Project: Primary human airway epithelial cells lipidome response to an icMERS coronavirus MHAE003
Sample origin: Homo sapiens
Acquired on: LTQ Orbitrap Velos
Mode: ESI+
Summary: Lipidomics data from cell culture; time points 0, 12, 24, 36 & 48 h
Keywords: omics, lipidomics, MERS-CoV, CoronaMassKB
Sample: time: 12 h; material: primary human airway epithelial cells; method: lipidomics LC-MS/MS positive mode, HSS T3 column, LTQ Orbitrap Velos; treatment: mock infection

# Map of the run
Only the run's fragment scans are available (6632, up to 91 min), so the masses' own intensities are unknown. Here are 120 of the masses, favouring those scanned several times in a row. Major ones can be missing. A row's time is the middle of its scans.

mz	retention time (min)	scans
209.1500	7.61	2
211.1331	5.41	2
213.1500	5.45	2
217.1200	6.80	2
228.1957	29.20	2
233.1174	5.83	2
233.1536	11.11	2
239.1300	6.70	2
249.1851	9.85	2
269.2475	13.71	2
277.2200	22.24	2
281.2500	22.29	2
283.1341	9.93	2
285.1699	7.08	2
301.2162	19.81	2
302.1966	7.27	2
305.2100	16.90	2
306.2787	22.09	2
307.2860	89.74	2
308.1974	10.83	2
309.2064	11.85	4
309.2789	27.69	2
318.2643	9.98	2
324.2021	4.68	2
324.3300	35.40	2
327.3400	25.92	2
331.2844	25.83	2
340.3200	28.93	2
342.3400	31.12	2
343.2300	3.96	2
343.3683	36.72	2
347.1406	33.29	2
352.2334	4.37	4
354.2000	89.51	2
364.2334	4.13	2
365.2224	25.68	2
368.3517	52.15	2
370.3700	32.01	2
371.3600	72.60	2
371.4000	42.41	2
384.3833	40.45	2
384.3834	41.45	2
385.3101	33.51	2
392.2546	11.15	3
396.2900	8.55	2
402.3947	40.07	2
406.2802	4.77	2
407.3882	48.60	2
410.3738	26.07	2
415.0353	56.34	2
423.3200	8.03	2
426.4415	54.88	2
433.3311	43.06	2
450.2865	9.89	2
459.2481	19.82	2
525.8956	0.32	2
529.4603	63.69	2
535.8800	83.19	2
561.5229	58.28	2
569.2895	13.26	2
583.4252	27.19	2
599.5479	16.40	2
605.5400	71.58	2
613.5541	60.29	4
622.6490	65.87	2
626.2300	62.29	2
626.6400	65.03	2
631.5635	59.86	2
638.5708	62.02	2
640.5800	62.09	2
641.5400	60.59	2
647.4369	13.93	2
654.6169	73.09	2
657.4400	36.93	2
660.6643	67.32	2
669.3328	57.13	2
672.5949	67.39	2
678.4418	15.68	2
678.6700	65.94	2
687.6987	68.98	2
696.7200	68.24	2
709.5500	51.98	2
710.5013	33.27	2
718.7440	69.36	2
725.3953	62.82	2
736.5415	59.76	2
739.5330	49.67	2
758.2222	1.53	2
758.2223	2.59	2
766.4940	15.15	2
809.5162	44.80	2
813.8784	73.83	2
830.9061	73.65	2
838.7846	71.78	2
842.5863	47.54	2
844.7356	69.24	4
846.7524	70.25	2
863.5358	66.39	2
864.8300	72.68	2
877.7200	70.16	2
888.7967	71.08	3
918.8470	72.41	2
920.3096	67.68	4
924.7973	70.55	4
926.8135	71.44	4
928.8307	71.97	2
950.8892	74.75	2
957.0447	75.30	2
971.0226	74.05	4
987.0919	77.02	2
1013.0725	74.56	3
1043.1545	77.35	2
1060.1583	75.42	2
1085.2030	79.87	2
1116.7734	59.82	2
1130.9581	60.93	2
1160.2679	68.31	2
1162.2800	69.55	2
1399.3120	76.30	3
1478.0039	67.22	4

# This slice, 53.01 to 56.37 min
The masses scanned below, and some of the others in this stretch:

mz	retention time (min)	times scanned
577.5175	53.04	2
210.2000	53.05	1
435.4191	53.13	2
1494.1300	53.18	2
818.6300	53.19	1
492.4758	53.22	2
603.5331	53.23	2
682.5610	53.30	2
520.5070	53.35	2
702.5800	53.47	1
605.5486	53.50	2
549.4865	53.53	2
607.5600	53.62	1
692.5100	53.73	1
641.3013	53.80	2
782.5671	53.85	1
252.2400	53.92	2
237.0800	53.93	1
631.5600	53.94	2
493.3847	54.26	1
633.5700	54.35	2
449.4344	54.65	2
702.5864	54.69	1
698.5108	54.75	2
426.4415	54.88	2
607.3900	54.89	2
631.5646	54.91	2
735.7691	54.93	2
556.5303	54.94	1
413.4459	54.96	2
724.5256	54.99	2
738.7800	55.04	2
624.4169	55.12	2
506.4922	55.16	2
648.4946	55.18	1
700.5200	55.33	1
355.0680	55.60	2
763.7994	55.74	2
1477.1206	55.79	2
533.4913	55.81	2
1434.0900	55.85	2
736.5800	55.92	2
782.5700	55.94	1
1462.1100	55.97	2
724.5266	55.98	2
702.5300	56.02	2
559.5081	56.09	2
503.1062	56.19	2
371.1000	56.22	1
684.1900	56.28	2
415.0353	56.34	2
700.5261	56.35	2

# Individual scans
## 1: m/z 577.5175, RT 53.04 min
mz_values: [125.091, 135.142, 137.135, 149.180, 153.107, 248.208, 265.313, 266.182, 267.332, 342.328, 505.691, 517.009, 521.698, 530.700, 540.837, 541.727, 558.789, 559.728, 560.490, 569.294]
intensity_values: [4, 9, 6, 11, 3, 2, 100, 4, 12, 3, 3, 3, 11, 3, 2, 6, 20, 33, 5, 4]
Composition C37H69O4+; not identified further. A better scan would help confirm this.

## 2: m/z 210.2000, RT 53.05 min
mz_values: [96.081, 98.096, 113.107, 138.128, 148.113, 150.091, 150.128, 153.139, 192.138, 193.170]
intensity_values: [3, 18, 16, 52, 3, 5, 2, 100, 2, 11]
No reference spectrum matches. No formula scored well.

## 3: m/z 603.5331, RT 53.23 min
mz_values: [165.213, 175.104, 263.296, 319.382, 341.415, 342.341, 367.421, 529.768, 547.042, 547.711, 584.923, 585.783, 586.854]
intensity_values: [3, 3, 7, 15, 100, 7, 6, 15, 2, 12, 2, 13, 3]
Composition C39H71O4+; not identified further. A better scan would help confirm this.

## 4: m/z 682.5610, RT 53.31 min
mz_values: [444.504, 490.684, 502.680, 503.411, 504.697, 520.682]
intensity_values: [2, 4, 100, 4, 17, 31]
Composition C40H76NO7+; not identified further. A better scan would help confirm this. Much of the strong signal is not assigned to this ion.

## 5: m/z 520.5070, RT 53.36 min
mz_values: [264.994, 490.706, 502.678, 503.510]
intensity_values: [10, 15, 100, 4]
Composition C34H66NO2+; not identified further. A better scan would help confirm this. Much of the strong signal is not assigned to this ion.

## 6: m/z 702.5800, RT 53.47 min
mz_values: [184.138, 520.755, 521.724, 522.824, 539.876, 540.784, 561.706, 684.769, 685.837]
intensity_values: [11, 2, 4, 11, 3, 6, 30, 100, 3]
Tentative composition C40H78NO8+. The selected precursor is its M+2 isotope peak.

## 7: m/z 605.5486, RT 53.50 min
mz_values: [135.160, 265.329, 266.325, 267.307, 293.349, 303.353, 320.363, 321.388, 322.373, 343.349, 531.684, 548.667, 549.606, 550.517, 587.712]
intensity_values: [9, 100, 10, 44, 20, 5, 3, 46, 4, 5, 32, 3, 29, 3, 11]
Composition C39H73O4+; not identified further. A better scan would help confirm this.

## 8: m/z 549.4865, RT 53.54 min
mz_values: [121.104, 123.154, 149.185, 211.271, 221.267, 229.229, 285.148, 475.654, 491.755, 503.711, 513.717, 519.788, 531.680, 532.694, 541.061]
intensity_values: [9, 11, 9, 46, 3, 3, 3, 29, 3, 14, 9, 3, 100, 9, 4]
Composition C35H65O4+; not identified further. A better scan would help confirm this.

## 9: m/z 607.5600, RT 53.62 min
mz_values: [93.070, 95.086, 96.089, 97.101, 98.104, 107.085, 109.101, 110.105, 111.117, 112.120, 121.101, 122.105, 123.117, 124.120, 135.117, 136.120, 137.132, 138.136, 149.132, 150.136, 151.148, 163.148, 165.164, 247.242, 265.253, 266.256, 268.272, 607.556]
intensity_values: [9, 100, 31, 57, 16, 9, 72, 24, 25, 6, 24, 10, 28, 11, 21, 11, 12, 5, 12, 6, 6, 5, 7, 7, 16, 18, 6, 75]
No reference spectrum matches. No formula scored well. Low-mass fragments fit 165.164 C12H21+, 163.148 C12H19+, 151.148 C11H19+, 149.132 C11H17+, 137.132 C10H17+, 135.117 C10H15+, 123.117 C9H15+, 121.101 C9H13+, 111.117 C8H15+, 109.101 C8H13+, 107.085 C8H11+, 97.101 C7H13+, 95.086 C7H11+, 93.070 C7H9+.

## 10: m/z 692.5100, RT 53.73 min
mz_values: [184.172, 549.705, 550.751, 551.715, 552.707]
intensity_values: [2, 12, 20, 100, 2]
Likely inorganic or metal-containing ion. Confidence 0.80.

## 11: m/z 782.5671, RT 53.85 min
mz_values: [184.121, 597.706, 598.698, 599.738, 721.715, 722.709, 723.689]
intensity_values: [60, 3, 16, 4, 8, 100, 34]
Tentative composition C44H81NO8P+. A better scan would help confirm this. Much of the strong signal is not assigned to this ion.

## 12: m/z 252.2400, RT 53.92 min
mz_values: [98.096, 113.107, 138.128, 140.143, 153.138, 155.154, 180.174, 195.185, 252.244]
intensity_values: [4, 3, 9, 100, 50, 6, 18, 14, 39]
Likely formula C15H29N3 ([M+H]+, ion C15H30N3+). Confidence 0.76.
Fragment ions:
- 98.096 C6H12N+
- 138.128 C9H16N+
- 140.143 C9H18N+
- 153.138 C9H17N2+ loss of C6H13N
- 155.154 C9H19N2+ loss of C6H11N
- 180.174 C12H22N+ loss of C3H8N2
- 195.185 C12H23N2+ loss of C3H7N
- 252.244 precursor

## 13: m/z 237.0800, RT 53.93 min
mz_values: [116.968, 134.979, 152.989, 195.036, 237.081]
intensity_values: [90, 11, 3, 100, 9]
Likely inorganic or metal-containing ion. Confidence 0.93.

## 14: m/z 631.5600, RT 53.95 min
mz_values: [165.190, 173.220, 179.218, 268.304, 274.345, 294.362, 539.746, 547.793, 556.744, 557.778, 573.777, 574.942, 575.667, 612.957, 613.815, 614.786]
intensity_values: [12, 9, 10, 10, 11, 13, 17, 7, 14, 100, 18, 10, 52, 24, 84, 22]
Tentative composition C41H75O4+. A better scan would help confirm this.

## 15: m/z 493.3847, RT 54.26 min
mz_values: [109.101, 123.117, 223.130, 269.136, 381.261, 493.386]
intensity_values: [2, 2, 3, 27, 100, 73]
Likely formula C28H54O5 ([M+Na]+, ion C28H54NaO5+). Confidence 0.96.
Structure candidates for C28H54O5 [M+Na]+, most likely first:
- dioctyl 2-(8-hydroxyoctyl)-2-methylpropanedioate, CCCCCCCCOC(=O)C(C)(CCCCCCCCO)C(=O)OCCCCCCCC 0.05
- 2-ethylhexyl 6-[6-(2-ethylhexoxy)-6-oxohexoxy]hexanoate, CCCCC(CC)COC(=O)CCCCCOCCCCCC(=O)OCC(CC)CCCC 0.05
- something else 0.90
Fragment ions:
- 269.136 C12H22NaO5+
- 381.261 C20H38NaO5+
- 493.386 precursor

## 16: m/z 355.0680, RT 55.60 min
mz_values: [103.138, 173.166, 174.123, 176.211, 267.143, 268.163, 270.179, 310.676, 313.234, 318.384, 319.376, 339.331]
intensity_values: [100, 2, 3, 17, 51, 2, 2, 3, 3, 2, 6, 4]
Likely siloxane background ion. A better scan would help confirm this. Confidence 0.93.

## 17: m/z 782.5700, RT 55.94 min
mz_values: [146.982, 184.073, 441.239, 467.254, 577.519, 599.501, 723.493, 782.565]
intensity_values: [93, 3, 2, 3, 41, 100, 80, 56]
[M+Na]+ of PC 34:1, C42H82NO8P. Confidence 0.97.
Fragment ions:
- 146.982 C2H5NaO4P+
- 723.493 C39H73NaO8P+ loss of C3H9N
- 782.565 precursor

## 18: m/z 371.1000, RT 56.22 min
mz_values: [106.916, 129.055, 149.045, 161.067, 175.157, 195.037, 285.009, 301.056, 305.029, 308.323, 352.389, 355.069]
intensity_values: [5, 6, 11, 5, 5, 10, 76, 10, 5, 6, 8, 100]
Likely siloxane background ion. Confidence 0.95.

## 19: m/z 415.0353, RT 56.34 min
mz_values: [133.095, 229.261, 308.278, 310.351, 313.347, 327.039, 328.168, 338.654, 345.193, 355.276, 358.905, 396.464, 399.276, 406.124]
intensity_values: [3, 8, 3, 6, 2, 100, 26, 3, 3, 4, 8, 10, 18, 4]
Likely inorganic or metal-containing ion. A better scan would help confirm this. Confidence 0.78.

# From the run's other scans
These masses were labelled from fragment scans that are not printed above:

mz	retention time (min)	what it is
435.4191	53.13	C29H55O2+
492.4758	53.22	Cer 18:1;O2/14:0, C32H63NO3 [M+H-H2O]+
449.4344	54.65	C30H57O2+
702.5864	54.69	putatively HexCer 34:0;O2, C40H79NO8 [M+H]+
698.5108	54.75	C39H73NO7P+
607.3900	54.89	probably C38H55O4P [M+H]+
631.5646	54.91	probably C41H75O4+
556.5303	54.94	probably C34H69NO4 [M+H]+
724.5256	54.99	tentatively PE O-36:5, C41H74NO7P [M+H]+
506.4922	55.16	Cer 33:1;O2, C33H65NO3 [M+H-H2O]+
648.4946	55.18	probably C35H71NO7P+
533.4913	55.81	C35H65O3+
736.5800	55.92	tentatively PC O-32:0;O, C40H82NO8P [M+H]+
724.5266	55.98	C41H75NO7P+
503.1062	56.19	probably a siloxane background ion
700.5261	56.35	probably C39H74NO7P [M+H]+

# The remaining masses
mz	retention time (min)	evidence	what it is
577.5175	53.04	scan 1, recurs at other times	probably C37H69O4+ (perhaps background, or a peak's tail)
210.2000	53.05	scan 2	unlabelled
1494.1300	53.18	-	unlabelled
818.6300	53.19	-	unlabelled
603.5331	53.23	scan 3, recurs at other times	probably C39H71O4+ (perhaps background, or a peak's tail)
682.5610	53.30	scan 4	probably C40H76NO7+ (the spectrum may be mixed)
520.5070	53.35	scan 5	probably C34H66NO2+ (the spectrum may be mixed)
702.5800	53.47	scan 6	perhaps an isotope peak of C40H78NO8+
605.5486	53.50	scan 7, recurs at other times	probably C39H73O4+ (perhaps background, or a peak's tail)
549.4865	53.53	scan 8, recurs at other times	probably C35H65O4+ (perhaps background, or a peak's tail)
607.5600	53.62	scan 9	unlabelled
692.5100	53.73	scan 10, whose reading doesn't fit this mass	unlabelled
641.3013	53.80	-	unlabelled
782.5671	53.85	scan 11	tentatively C44H81NO8P+ (the spectrum may be mixed)
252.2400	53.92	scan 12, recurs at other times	probably C15H29N3 [M+H]+ (perhaps background, or a peak's tail)
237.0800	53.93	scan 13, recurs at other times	probably an inorganic or metal-containing ion (perhaps background, or a peak's tail)
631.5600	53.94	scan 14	tentatively C41H75O4+
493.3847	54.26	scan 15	probably C28H54O5 [M+Na]+
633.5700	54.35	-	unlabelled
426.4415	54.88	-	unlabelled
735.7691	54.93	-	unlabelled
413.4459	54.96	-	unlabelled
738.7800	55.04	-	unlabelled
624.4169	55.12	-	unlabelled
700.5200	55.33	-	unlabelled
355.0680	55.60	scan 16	probably a siloxane background ion
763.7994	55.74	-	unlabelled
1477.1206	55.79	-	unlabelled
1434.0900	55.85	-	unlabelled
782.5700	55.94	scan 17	PC 34:1, C42H82NO8P [M+Na]+
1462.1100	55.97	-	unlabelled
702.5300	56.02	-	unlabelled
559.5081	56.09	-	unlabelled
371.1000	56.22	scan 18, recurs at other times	probably a siloxane background ion (perhaps background, or a peak's tail)
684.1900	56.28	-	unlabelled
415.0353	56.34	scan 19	probably an inorganic or metal-containing ion